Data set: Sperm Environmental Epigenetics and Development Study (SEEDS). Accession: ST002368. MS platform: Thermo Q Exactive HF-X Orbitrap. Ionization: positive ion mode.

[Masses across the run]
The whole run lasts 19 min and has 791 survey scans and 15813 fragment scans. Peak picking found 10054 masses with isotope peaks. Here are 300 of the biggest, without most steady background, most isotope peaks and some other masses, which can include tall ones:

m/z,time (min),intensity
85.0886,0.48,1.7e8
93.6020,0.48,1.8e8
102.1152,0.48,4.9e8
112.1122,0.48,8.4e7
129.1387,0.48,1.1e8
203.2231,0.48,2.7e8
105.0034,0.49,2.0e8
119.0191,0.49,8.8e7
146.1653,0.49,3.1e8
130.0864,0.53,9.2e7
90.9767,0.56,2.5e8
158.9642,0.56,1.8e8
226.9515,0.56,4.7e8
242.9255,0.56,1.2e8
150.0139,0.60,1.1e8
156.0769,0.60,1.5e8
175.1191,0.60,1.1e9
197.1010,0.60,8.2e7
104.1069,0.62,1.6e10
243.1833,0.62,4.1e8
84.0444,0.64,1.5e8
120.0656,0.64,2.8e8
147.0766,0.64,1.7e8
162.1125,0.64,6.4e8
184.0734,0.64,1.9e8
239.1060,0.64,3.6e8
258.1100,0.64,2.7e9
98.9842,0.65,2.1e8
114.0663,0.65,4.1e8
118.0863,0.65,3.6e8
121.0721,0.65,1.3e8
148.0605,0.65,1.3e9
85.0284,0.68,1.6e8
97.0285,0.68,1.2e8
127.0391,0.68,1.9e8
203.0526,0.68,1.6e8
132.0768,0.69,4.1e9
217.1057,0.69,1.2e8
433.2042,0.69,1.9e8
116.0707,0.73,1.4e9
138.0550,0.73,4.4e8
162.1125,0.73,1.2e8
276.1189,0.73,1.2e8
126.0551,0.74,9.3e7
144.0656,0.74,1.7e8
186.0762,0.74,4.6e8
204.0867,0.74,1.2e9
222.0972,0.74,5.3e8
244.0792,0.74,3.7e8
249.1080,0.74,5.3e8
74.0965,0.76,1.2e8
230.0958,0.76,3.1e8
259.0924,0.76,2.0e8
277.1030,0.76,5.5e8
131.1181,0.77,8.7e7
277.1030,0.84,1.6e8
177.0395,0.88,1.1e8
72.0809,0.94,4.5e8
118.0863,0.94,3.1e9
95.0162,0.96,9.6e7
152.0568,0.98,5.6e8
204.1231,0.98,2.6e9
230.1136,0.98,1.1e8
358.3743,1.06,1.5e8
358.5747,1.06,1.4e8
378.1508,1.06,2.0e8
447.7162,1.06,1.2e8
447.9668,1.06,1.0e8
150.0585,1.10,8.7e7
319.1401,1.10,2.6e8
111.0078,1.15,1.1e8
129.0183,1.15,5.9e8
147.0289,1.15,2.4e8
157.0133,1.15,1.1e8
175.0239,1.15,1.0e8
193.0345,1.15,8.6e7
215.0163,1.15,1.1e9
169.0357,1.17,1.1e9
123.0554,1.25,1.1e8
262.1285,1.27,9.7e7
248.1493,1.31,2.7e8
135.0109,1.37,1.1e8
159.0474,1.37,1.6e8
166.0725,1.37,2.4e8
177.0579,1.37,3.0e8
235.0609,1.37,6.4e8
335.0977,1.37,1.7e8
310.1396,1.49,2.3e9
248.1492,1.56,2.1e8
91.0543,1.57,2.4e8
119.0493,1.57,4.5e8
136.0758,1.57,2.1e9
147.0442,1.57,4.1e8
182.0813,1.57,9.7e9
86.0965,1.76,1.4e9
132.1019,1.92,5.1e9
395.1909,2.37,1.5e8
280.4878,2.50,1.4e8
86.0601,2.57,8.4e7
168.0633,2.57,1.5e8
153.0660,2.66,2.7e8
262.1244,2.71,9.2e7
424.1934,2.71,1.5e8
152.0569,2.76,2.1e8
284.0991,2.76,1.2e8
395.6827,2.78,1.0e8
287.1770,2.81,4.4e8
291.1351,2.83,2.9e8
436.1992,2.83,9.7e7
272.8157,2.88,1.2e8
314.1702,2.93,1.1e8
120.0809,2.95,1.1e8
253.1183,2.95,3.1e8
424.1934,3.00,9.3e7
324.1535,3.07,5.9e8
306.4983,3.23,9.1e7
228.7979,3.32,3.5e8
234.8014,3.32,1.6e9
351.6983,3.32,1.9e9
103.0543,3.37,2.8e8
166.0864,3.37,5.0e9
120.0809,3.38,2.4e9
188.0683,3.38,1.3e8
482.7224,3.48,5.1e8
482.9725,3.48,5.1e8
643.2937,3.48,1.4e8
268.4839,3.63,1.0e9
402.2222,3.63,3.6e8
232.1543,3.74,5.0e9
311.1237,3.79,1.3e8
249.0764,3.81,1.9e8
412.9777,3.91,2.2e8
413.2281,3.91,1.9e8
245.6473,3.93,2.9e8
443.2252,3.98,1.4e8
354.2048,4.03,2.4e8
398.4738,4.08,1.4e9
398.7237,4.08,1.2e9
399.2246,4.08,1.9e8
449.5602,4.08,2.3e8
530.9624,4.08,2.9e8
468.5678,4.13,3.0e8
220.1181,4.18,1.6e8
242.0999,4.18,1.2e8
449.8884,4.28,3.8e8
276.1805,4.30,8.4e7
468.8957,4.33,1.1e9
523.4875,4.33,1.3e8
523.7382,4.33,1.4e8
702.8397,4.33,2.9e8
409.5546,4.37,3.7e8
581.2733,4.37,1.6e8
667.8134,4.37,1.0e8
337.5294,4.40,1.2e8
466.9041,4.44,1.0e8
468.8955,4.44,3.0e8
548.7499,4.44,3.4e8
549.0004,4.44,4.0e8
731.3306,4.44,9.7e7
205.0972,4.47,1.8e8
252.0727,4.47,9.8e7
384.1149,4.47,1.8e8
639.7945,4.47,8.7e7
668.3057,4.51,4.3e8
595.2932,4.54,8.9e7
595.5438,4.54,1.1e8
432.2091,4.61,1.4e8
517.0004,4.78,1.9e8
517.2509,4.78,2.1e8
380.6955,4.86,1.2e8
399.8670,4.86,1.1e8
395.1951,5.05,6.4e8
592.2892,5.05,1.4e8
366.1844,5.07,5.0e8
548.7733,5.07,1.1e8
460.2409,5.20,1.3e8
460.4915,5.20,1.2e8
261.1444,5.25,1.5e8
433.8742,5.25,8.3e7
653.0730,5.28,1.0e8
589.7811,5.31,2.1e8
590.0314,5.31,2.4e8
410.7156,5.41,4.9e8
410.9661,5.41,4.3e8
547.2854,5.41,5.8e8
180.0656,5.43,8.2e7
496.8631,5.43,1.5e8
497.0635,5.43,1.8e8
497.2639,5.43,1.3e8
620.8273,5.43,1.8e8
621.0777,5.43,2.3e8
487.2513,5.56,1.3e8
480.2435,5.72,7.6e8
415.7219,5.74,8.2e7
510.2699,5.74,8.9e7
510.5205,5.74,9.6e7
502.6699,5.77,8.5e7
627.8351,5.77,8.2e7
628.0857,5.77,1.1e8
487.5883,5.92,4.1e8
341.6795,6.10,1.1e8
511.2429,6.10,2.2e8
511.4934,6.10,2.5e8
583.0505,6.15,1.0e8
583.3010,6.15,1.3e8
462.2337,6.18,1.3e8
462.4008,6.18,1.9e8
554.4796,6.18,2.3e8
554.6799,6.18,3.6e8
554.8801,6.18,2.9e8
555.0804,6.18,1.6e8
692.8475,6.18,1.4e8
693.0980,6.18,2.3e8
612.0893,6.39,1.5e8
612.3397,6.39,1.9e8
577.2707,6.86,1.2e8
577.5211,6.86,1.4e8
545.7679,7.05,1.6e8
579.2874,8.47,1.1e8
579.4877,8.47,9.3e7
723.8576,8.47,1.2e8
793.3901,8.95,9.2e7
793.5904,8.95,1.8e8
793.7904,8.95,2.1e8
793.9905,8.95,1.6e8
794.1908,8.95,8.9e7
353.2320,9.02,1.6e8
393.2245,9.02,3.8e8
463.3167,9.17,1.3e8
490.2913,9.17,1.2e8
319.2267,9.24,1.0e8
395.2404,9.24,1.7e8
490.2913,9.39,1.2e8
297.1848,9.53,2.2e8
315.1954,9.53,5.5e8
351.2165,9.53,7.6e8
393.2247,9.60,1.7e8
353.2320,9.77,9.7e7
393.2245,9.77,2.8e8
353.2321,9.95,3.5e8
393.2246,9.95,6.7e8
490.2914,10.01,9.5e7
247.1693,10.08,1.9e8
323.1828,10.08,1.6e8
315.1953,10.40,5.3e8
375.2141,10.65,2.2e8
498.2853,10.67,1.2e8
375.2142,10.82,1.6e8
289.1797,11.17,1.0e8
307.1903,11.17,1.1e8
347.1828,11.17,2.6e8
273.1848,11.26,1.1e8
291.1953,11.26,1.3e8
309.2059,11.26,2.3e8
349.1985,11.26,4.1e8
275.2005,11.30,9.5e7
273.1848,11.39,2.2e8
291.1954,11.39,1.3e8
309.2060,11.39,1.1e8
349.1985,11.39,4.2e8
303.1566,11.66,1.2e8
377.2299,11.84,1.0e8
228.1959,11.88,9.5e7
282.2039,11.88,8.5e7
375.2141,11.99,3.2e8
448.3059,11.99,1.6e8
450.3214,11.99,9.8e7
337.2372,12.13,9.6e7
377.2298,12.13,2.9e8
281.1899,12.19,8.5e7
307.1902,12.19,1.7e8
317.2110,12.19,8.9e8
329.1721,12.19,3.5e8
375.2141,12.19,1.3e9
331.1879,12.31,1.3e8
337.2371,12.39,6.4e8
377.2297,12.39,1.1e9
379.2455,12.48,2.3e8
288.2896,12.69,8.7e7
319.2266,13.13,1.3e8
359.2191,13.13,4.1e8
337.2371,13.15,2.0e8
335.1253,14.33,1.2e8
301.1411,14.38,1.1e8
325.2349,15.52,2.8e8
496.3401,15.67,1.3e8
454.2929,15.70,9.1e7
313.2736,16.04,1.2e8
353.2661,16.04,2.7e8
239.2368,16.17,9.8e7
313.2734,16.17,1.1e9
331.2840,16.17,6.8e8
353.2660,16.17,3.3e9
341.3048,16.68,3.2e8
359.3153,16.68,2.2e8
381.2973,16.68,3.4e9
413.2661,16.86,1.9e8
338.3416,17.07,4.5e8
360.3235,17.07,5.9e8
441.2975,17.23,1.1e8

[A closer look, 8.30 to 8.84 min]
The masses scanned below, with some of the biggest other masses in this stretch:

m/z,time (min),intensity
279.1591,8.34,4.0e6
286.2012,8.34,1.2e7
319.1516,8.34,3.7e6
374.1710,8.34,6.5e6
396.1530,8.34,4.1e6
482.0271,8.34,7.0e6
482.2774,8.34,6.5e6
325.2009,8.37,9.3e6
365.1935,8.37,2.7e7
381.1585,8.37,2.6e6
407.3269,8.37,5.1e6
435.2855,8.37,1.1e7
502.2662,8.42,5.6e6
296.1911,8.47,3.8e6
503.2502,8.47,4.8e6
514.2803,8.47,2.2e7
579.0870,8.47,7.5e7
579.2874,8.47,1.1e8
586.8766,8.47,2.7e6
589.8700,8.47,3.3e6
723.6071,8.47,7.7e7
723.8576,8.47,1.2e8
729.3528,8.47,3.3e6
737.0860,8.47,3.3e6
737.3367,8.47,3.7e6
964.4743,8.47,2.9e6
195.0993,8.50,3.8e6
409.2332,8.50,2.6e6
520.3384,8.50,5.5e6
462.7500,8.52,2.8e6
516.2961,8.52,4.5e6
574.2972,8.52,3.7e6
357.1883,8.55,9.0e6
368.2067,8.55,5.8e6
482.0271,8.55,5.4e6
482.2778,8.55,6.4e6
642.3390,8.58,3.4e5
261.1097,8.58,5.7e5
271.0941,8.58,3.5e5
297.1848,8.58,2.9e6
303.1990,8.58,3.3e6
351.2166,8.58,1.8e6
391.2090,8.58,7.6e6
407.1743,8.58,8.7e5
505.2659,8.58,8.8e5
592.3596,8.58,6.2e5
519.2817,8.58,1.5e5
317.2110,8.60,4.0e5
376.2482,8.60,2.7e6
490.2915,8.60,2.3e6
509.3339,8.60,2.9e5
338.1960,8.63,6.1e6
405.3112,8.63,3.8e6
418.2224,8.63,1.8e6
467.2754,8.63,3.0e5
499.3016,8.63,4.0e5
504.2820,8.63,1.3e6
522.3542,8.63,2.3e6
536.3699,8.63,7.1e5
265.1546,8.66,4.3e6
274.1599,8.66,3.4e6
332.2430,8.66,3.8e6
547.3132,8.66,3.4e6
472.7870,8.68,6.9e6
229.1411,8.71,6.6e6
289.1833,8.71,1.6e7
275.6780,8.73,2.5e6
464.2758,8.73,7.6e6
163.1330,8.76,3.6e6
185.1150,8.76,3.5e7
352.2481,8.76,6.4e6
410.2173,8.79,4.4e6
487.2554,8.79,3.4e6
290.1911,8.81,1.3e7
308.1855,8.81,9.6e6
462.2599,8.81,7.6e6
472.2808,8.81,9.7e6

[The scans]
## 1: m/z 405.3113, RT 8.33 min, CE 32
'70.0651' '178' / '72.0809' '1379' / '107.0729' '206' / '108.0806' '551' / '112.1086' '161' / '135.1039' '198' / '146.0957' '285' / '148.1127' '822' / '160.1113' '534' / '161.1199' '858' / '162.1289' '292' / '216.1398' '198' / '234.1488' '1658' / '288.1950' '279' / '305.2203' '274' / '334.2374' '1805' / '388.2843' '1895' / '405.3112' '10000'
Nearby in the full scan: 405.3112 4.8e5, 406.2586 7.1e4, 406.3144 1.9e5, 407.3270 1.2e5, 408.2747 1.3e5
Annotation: Ion formula C24H41N2O3+; adduct and structure open. Estimated probability 0.96.
Annotated peaks:
405.3112 precursor
388.2843 C24H38NO3+ (loss of NH3)
334.2374 C20H32NO3+ (loss of C4H9N)
234.1488 C14H20NO2+
161.1199 C11H15N+•
160.1113 C11H14N+
148.1127 C10H14N+
146.0957 C10H12N+
135.1039 C9H13N+•
108.0806 C7H10N+
107.0729 C7H9N+•
72.0809 C4H10N+
70.0651 C4H8N+

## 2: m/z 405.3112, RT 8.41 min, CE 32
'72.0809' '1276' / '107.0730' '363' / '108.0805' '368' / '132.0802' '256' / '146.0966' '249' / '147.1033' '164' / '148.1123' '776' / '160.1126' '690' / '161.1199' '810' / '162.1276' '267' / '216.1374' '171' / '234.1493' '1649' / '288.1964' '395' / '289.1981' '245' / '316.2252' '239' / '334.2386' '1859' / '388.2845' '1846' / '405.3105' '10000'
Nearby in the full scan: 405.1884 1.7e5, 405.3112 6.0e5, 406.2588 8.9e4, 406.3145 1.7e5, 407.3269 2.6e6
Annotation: Ion formula C24H41N2O3+; adduct and structure open. Estimated probability 0.96.
Annotated peaks:
405.3105 precursor
388.2845 C24H38NO3+ (loss of NH3)
334.2386 C20H32NO3+ (loss of C4H9N)
288.1964 C18H26NO2+
234.1493 C14H20NO2+
162.1276 C11H16N+
161.1199 C11H15N+•
160.1126 C11H14N+
148.1123 C10H14N+
146.0966 C10H12N+
132.0802 C9H10N+
108.0805 C7H10N+
107.0730 C7H9N+•
72.0809 C4H10N+

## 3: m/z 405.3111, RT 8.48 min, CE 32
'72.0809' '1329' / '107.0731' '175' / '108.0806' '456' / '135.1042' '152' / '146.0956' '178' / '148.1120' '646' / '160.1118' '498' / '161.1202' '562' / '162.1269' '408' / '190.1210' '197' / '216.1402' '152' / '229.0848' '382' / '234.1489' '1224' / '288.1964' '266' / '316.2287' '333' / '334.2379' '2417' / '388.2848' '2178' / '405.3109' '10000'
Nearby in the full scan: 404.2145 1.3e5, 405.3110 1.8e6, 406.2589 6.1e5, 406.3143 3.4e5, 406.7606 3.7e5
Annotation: Ion formula C24H41N2O3+; adduct and structure open. Estimated probability 0.96.
Annotated peaks:
405.3109 precursor
388.2848 C24H38NO3+ (loss of NH3)
334.2379 C20H32NO3+ (loss of C4H9N)
288.1964 C18H26NO2+
234.1489 C14H20NO2+
162.1269 C11H16N+
161.1202 C11H15N+•
160.1118 C11H14N+
148.1120 C10H14N+
146.0956 C10H12N+
108.0806 C7H10N+
72.0809 C4H10N+

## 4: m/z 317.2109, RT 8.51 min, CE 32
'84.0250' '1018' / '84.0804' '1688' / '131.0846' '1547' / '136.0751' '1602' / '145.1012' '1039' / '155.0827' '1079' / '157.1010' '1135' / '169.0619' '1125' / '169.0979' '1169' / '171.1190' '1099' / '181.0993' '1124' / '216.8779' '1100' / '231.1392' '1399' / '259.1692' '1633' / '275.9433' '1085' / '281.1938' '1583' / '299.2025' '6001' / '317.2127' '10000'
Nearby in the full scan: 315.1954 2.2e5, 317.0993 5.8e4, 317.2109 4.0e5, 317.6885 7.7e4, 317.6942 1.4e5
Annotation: By mass alone: 157.1010 C12H13+, 145.1012 C11H13+, 84.0804 C5H10N+. Often a marker: 84.0804 (lysine or pipecolate immonium); isomers are possible.

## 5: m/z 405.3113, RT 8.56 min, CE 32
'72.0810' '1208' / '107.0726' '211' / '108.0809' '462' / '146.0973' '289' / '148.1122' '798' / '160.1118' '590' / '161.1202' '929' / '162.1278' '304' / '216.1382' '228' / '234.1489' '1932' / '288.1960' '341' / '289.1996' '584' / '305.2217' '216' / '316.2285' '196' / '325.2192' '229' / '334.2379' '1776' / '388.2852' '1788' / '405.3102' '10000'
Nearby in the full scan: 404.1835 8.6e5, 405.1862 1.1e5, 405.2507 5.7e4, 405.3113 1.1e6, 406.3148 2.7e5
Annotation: Ion formula C24H41N2O3+; adduct and structure open. Estimated probability 0.96.
Annotated peaks:
405.3102 precursor
388.2852 C24H38NO3+ (loss of NH3)
334.2379 C20H32NO3+ (loss of C4H9N)
316.2285 C20H30NO2+ (loss of C4H11NO)
305.2217 C18H29N2O2+
288.1960 C18H26NO2+
234.1489 C14H20NO2+
216.1382 C14H18NO+
162.1278 C11H16N+
161.1202 C11H15N+•
160.1118 C11H14N+
148.1122 C10H14N+
146.0973 C10H12N+
108.0809 C7H10N+
107.0726 C7H9N+•
72.0810 C4H10N+

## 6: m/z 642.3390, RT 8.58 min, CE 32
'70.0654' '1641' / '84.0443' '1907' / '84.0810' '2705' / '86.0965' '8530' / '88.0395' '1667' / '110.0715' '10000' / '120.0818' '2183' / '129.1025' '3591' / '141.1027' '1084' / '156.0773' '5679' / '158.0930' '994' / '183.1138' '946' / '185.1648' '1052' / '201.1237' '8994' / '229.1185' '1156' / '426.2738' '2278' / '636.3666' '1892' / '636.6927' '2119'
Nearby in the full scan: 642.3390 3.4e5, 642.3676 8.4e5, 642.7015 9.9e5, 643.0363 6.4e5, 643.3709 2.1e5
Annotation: By mass alone: 158.0930 C6H12N3O2+, 156.0773 C6H10N3O2+, 141.1027 C7H13N2O+, 129.1025 C6H13N2O+, 110.0715 C5H8N3+, 88.0395 C3H6NO2+, 86.0965 C5H12N+, 84.0810 C5H10N+, 84.0443 C4H6NO+, 70.0654 C4H8N+. Often a marker: 110.0715 (histidine immonium), 86.0965 (leucine or isoleucine immonium), 84.0810 (lysine or pipecolate immonium); isomers are possible. Ranked ion formulas (unconfirmed): C34H48N3O9+, score 0.14. The spectrum may be mixed.

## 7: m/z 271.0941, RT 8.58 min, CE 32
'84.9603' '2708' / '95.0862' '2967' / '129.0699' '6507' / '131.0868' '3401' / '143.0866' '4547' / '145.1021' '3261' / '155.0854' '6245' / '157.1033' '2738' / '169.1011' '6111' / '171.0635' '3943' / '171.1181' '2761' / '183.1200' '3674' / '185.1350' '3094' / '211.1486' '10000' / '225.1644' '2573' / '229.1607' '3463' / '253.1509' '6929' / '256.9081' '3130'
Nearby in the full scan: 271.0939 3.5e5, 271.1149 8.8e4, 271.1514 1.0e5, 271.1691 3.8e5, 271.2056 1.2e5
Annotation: Best ion formula, uncertain: C14H16NaO4+. The spectrum may be mixed.

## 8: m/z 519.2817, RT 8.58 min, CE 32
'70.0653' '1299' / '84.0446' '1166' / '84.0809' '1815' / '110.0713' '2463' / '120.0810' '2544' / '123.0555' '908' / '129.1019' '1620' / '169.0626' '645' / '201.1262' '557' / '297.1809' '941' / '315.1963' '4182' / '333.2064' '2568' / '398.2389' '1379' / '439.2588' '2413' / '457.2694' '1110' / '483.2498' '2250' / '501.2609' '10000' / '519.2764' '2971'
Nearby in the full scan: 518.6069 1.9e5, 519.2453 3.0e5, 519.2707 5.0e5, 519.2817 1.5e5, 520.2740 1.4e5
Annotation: By mass alone: 129.1019 C6H13N2O+, 123.0555 C6H7N2O+, 120.0810 C8H10N+, 110.0713 C5H8N3+, 84.0809 C5H10N+, 84.0446 C4H6NO+, 70.0653 C4H8N+. Often a marker: 120.0810 (phenylalanine immonium), 110.0713 (histidine immonium), 84.0809 (lysine or pipecolate immonium); isomers are possible. The spectrum may be mixed.

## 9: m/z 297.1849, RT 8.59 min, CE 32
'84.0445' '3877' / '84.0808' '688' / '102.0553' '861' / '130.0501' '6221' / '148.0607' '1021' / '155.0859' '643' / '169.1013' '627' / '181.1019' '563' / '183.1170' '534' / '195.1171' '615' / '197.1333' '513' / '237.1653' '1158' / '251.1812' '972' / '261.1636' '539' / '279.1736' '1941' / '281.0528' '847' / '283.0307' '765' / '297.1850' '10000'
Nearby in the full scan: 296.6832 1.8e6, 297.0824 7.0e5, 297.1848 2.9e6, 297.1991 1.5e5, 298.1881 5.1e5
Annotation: Mass differences fit H2O to 279.1736. By mass alone: 169.1013 C13H13+, 155.0859 C12H11+, 84.0808 C5H10N+, 84.0445 C4H6NO+. Often a marker: 84.0445 (glutamate or glutamine fragment); isomers are possible.

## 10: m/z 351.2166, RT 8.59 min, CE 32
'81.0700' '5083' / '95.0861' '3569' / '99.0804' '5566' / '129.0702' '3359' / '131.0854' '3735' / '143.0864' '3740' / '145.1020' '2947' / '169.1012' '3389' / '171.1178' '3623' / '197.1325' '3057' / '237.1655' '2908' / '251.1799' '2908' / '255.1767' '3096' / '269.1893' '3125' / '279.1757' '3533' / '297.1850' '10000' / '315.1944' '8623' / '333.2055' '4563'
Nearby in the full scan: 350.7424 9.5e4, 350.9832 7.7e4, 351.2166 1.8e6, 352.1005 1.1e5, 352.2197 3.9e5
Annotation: C20H31O5+; most likely C20H30O5 as [M+H]+. No structure assigned. Estimated probability 0.71.
Annotated peaks:
333.2055 C20H29O4+ (loss of H2O)
297.1850 C20H25O2+ (loss of 3 H2O)
279.1757 C20H23O+
269.1893 C19H25O+
251.1799 C19H23+
171.1178 C13H15+
169.1012 C13H13+
145.1020 C11H13+
143.0864 C11H11+
131.0854 C10H11+
129.0702 C10H9+
99.0804 C6H11O+
95.0861 C7H11+
81.0700 C6H9+

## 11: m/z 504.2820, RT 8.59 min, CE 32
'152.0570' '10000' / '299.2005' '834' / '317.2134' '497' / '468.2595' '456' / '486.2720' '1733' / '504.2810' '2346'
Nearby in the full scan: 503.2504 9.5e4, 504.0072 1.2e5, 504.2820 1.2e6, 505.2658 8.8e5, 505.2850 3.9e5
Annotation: C25H38N5O6+; most likely C25H37N5O6 as [M+H]+. No structure assigned. Estimated probability 0.78.
Chance of each structure for C25H37N5O6 [M+H]+:
O=C(CCCCCCC1C(=O)CC(O)C1C=CC(O)CCCCCO)Nc1nc2[nH]cnc2c(=O)[nH]1 (in silico), p=14%
other, p=86%
Annotated peaks:
504.2810 precursor
486.2720 C25H36N5O5+ (loss of H2O)
468.2595 C25H34N5O4+ (loss of 2 H2O)
299.2005 C20H27O2+
152.0570 C5H6N5O+

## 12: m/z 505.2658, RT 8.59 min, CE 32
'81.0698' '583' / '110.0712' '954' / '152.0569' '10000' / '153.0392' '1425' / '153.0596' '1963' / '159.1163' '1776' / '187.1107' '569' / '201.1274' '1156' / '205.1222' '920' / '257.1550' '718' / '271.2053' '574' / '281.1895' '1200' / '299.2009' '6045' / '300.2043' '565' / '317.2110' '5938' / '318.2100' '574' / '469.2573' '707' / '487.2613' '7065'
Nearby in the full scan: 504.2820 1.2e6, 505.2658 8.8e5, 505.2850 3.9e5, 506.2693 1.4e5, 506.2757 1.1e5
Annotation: By mass alone: 110.0712 C5H8N3+, 81.0698 C6H9+.

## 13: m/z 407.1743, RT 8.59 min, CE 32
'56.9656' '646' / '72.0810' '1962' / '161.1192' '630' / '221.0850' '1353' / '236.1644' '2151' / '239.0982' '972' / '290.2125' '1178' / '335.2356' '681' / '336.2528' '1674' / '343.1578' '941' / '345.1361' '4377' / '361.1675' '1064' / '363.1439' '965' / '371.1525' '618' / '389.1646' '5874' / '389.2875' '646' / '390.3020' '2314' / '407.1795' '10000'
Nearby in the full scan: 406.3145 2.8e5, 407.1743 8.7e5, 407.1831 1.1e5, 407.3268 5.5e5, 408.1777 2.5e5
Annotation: Mass differences fit H2O to 389.1646, 2 H2O to 371.1525, CH2O2 + H2O to 343.1578. By mass alone: 72.0810 C4H10N+.

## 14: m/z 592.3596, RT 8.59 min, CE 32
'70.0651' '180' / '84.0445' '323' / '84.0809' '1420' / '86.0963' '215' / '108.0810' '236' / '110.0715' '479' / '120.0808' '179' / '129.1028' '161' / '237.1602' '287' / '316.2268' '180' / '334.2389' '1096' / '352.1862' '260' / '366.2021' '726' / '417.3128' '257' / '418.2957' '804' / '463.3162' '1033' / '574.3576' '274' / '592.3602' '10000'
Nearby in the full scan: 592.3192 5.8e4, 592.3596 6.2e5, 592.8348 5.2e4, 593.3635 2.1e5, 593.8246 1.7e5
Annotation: Mass differences fit C5H7NO3 to 463.3162. Ranked ion formulas (unconfirmed): C31H50N3O8+, score 0.65. If C31H50N3O8+: assigned ions: 463.3162 C26H43N2O5+, 418.2957 C25H40NO4+, 417.3128 C25H41N2O3+, 366.2021 C18H28N3O5+, 352.1862 C17H26N3O5+, 334.2389 C20H32NO3+, 316.2268 C20H30NO2+, 237.1602 C13H21N2O2+, 129.1028 C6H13N2O+, 120.0808 C8H10N+, 110.0715 C5H8N3+, 108.0810 C7H10N+, 86.0963 C5H12N+, 84.0809 C5H10N+, 84.0445 C4H6NO+, 70.0651 C4H8N+.

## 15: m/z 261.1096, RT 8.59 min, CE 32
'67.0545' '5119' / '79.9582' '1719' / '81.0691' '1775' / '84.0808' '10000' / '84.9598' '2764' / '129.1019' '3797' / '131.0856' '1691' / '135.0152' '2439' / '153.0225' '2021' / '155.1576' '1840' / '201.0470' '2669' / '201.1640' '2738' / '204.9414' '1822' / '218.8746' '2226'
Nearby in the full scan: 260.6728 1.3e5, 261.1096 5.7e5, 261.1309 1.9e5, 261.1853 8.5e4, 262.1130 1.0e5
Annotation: By mass alone: 131.0856 C10H11+, 84.0808 C5H10N+, 67.0545 C5H7+. Often a marker: 84.0808 (lysine or pipecolate immonium); isomers are possible.

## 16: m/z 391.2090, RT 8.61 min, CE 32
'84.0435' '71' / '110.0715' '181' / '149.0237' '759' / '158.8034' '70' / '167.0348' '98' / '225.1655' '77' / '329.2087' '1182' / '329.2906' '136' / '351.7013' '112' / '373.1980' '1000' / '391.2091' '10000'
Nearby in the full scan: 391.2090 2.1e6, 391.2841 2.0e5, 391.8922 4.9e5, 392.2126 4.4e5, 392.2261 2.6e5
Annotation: C20H32NaO6+; most likely C20H32O6 as [M+Na]+. No structure assigned. Estimated probability 0.95.
Annotated peaks:
391.2091 precursor
373.1980 C20H30NaO5+ (loss of H2O)
329.2087 C19H30NaO3+ (loss of CH2O3)
167.0348 C8H7O4+
149.0237 C8H5O3+

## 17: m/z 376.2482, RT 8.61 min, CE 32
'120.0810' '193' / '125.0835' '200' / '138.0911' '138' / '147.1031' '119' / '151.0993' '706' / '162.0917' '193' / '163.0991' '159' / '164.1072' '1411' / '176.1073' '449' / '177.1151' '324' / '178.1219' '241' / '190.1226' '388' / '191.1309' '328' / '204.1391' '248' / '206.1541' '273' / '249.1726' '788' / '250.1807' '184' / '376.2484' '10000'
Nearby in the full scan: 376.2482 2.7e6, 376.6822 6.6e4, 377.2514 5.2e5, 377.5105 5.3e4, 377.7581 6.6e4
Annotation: C22H34NO4+; most likely C22H33NO4 as [M+H]+. No structure assigned. Estimated probability 0.75.
Annotated peaks:
376.2484 precursor
250.1807 C15H24NO2+
249.1726 C15H23NO2+•
206.1541 C13H20NO+
204.1391 C13H18NO+
191.1309 C12H17NO+•
190.1226 C12H16NO+
178.1219 C11H16NO+
176.1073 C11H14NO+
164.1072 C10H14NO+
163.0991 C10H13NO+•
162.0917 C10H12NO+
151.0993 C9H13NO+•
138.0911 C8H12NO+
120.0810 C8H10N+

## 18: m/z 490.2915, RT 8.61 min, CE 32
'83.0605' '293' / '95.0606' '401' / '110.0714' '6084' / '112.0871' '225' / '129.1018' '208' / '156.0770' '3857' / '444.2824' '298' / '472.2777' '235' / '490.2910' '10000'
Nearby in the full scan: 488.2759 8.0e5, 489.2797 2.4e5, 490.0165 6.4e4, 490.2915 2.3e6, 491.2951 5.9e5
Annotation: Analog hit: His-CA | CC(CCC(=O)NC(Cc1c[nH]cn1)C(=O)O)C1CCC2C3C(O)CC4CC(O)CCC4(C)C3CC(O)C12C | [M+H]+ | delta -56.0626 | -C4H8. Likely C26H39N3O6, observed as [M+H]+. Treat the relationship as a lead only.
Annotated peaks:
490.2910 precursor
156.0770 C6H10N3O2+
112.0871 C5H10N3+
110.0714 C5H8N3+
95.0606 C5H7N2+
83.0605 C4H7N2+

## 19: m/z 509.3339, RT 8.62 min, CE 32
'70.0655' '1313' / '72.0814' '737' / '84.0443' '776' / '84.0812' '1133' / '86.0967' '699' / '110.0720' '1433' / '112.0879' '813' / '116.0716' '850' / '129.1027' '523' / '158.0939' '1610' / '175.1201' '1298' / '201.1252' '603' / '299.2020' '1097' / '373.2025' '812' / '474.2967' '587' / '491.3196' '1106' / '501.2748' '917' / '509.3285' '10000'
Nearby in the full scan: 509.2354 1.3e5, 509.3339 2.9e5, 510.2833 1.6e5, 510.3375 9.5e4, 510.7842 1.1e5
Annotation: Mass differences fit H2O + NH3 to 474.2967. By mass alone: 129.1027 C6H13N2O+, 86.0967 C5H12N+, 84.0812 C5H10N+, 84.0443 C4H6NO+, 72.0814 C4H10N+, 70.0655 C4H8N+. Often a marker: 86.0967 (leucine or isoleucine immonium), 84.0812 (lysine or pipecolate immonium), 84.0443 (glutamate or glutamine fragment); isomers are possible.

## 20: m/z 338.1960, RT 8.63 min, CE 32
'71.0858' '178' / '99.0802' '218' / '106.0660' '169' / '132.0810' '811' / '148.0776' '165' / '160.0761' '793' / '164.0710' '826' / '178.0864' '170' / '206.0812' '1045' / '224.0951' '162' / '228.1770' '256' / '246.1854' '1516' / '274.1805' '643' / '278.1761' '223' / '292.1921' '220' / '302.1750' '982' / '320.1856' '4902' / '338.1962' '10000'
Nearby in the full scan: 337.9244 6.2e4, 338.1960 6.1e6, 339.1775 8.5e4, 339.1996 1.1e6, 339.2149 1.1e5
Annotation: C18H28NO5+; most likely C18H27NO5 as [M+H]+. No structure assigned. Estimated probability 0.73.
Annotated peaks:
338.1962 precursor
320.1856 C18H26NO4+ (loss of H2O)
302.1750 C18H24NO3+ (loss of 2 H2O)
292.1921 C17H26NO3+ (loss of CH2O2)
278.1761 C16H24NO3+ (loss of C2H4O2)
274.1805 C17H24NO2+ (loss of CH2O2 + H2O)
246.1854 C16H24NO+ (loss of C2H4O4)
206.0812 C11H12NO3+
164.0710 C9H10NO2+
160.0761 C10H10NO+
132.0810 C9H10N+
99.0802 C6H11O+

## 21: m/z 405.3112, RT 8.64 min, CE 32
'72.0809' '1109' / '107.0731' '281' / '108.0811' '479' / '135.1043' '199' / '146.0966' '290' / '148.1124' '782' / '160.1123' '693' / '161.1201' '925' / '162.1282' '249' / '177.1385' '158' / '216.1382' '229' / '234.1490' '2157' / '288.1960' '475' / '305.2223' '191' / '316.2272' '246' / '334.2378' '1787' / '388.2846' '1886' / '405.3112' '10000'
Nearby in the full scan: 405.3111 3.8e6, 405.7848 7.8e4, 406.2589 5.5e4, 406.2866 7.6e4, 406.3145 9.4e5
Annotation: Ion formula C24H41N2O3+; adduct and structure open. Estimated probability 0.96.
Annotated peaks:
405.3112 precursor
388.2846 C24H38NO3+ (loss of NH3)
334.2378 C20H32NO3+ (loss of C4H9N)
316.2272 C20H30NO2+ (loss of C4H11NO)
305.2223 C18H29N2O2+
288.1960 C18H26NO2+
234.1490 C14H20NO2+
216.1382 C14H18NO+
177.1385 C11H17N2+
162.1282 C11H16N+
161.1201 C11H15N+•
160.1123 C11H14N+
148.1124 C10H14N+
146.0966 C10H12N+
108.0811 C7H10N+
107.0731 C7H9N+•
72.0809 C4H10N+

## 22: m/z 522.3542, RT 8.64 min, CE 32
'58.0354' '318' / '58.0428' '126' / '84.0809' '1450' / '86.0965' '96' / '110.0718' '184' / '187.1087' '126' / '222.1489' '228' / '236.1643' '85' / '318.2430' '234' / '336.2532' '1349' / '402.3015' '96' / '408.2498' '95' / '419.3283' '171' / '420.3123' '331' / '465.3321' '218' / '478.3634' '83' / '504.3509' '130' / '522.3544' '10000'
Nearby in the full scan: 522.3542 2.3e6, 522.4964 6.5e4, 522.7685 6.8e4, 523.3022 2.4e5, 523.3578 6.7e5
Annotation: Best ion formula, uncertain: C28H48N3O6+. A better scan would help confirm this. Estimated probability 0.72.
Annotated peaks:
522.3544 precursor
478.3634 C27H48N3O4+ (loss of CO2)
465.3321 C26H45N2O5+ (loss of C2H3NO)
420.3123 C25H42NO4+
419.3283 C25H43N2O3+
408.2498 C21H34N3O5+
402.3015 C25H40NO3+
336.2532 C20H34NO3+
318.2430 C20H32NO2+
236.1643 C14H22NO2+
222.1489 C13H20NO2+
187.1087 C8H15N2O3+
110.0718 C5H8N3+
86.0965 C5H12N+
84.0809 C5H10N+

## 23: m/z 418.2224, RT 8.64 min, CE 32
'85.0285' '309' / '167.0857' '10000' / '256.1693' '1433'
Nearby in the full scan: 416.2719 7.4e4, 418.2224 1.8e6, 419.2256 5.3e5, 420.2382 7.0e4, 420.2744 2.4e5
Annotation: Ion formula C23H32NO6+; adduct and structure open. Estimated probability 0.99.
Annotated peaks:
256.1693 C17H22NO+
167.0857 C13H11+

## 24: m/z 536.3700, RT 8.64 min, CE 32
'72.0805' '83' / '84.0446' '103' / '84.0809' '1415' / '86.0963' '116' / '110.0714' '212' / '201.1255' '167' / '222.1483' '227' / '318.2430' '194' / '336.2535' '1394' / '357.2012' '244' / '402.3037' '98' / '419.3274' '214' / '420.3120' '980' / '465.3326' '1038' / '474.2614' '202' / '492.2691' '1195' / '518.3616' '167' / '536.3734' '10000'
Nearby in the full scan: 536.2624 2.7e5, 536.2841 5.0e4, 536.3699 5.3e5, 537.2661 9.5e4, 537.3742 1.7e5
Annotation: By mass alone: 110.0714 C5H8N3+, 86.0963 C5H12N+, 84.0809 C5H10N+, 84.0446 C4H6NO+, 72.0805 C4H10N+. Often a marker: 110.0714 (histidine immonium), 84.0809 (lysine or pipecolate immonium); isomers are possible.

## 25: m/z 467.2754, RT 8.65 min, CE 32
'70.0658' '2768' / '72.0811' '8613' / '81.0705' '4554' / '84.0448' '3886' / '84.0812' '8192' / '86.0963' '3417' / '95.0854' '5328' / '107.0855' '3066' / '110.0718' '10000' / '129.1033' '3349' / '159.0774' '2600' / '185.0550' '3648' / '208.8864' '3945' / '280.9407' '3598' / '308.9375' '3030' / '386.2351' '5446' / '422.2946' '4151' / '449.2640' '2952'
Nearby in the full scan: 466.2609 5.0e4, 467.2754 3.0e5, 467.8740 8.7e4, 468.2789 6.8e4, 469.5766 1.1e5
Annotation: Best ion formula, uncertain: C24H39N2O7+. A better scan would help confirm this. Estimated probability 0.75.
Annotated peaks:
449.2640 C24H37N2O6+ (loss of H2O)
185.0550 C7H9N2O4+
159.0774 C6H11N2O3+
129.1033 C6H13N2O+
107.0855 C8H11+
95.0854 C7H11+
86.0963 C5H12N+
84.0812 C5H10N+
84.0448 C4H6NO+
81.0705 C6H9+
72.0811 C4H10N+
70.0658 C4H8N+

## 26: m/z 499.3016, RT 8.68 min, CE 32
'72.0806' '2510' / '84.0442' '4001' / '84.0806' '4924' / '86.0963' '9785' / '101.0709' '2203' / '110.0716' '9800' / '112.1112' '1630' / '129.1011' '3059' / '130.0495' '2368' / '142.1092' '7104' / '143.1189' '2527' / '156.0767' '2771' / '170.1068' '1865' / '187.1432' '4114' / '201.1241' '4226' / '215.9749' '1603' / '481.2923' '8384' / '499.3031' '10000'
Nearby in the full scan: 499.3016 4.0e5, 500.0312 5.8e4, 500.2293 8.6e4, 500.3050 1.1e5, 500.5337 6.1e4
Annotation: C25H43N2O8+; most likely C25H42N2O8 as [M+H]+. No structure assigned. A better scan would help confirm this. Estimated probability 0.86.
Annotated peaks:
499.3031 precursor
481.2923 C25H41N2O7+ (loss of H2O)
201.1241 C9H17N2O3+
143.1189 C7H15N2O+
130.0495 C5H8NO3+
112.1112 C7H14N+
101.0709 C4H9N2O+
86.0963 C5H12N+
84.0806 C5H10N+
84.0442 C4H6NO+
72.0806 C4H10N+

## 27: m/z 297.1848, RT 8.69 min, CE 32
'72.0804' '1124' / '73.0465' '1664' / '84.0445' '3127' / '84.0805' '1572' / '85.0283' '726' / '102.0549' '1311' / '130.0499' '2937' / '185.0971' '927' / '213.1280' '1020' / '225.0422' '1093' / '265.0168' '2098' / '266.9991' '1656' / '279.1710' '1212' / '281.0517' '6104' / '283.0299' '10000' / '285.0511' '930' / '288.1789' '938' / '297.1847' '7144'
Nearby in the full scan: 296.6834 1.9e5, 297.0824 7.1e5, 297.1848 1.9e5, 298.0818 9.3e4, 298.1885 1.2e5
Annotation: By mass alone: 85.0283 C4H5O2+, 84.0805 C5H10N+, 84.0445 C4H6NO+, 72.0804 C4H10N+. Often a marker: 84.0805 (lysine or pipecolate immonium), 84.0445 (glutamate or glutamine fragment); isomers are possible. The spectrum may be mixed.

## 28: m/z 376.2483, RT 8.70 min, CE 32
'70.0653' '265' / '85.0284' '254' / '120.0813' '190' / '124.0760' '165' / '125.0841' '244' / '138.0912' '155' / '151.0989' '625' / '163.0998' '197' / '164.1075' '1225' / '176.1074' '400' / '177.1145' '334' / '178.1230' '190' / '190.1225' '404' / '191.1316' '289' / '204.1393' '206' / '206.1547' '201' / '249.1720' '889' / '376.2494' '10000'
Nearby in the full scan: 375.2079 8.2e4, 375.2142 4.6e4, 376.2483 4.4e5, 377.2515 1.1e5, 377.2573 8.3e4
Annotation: C22H34NO4+; most likely C22H33NO4 as [M+H]+. No structure assigned. Estimated probability 0.74.
Annotated peaks:
376.2494 precursor
249.1720 C15H23NO2+•
206.1547 C13H20NO+
204.1393 C13H18NO+
191.1316 C12H17NO+•
190.1225 C12H16NO+
178.1230 C11H16NO+
176.1074 C11H14NO+
164.1075 C10H14NO+
163.0998 C10H13NO+•
151.0989 C9H13NO+•
138.0912 C8H12NO+
124.0760 C7H10NO+
120.0813 C8H10N+
85.0284 C4H5O2+
70.0653 C4H8N+

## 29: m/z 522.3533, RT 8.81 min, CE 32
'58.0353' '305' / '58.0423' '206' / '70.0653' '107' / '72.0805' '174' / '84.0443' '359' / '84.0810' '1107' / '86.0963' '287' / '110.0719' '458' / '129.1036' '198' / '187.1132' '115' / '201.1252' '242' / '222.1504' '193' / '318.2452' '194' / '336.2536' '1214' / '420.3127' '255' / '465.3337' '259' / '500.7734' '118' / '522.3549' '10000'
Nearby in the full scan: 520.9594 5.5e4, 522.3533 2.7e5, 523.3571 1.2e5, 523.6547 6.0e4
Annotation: Best ion formula, uncertain: C28H48N3O6+. A better scan would help confirm this. Estimated probability 0.72.
Annotated peaks:
522.3549 precursor
465.3337 C26H45N2O5+ (loss of C2H3NO)
420.3127 C25H42NO4+
336.2536 C20H34NO3+
110.0719 C5H8N3+
86.0963 C5H12N+
84.0810 C5H10N+
84.0443 C4H6NO+
72.0805 C4H10N+
70.0653 C4H8N+

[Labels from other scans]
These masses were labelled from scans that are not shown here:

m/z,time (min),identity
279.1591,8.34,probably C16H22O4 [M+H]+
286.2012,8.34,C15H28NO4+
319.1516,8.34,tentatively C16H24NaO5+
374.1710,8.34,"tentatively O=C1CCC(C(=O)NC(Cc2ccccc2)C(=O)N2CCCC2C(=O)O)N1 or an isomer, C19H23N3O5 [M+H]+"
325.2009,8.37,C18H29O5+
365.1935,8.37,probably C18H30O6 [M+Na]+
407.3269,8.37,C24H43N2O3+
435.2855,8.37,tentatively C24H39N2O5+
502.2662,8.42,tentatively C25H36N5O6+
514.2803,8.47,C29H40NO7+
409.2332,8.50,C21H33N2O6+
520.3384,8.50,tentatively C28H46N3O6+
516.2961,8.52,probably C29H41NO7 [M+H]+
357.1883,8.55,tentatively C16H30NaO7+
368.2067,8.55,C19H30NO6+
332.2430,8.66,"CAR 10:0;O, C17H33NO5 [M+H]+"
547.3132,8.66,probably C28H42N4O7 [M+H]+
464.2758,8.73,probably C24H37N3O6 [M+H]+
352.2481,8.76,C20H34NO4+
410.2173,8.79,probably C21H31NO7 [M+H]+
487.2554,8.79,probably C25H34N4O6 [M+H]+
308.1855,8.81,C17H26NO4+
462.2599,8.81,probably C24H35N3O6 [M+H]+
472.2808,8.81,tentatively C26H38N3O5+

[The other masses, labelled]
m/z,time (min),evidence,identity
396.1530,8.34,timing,probably [M+Na]+ of the molecule that gives 374.1710 (C19H23N3O5)
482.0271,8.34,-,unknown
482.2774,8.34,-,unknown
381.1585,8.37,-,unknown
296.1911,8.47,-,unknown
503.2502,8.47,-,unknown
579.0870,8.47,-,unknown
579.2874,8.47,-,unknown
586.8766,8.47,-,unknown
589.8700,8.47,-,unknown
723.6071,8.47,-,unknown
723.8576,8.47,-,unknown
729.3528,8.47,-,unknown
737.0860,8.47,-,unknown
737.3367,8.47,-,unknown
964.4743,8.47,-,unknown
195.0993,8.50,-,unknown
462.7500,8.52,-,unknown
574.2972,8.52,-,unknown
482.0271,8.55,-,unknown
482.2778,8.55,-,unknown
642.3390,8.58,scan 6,unknown
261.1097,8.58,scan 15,unknown
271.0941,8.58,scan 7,tentatively C14H16NaO4+ (the spectrum may be mixed)
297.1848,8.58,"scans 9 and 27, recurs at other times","unknown (perhaps background, or a peak's tail)"
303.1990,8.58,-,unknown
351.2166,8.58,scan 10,probably C20H30O5 [M+H]+
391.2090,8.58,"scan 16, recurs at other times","probably C20H32O6 [M+Na]+ (perhaps background, or a peak's tail)"
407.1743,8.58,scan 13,unknown
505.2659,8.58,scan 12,unknown
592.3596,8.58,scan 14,unknown
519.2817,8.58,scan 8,unknown
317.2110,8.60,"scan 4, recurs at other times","unknown (perhaps background, or a peak's tail)"
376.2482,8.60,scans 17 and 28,probably C22H33NO4 [M+H]+
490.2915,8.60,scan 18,probably C26H39N3O6 [M+H]+
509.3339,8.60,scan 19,unknown
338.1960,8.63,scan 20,probably C18H27NO5 [M+H]+
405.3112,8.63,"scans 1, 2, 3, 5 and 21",C24H41N2O3+
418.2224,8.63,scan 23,C23H32NO6+
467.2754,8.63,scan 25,tentatively C24H39N2O7+
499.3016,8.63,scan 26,probably C25H42N2O8 [M+H]+
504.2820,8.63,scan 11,probably C25H37N5O6 [M+H]+
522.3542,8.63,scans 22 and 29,tentatively C28H48N3O6+
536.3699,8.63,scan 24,unknown
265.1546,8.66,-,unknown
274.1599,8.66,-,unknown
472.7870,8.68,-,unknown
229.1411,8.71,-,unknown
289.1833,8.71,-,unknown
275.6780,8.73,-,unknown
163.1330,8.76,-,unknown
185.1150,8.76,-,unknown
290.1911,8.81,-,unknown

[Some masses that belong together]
- At 8.34 min, 2 masses probably come from one molecule, tentatively O=C1CCC(C(=O)NC(Cc2ccccc2)C(=O)N2CCCC2C(=O)O)N1 or an isomer (C19H23N3O5): 374.1710 [M+H]+ and 396.1530 [M+Na]+.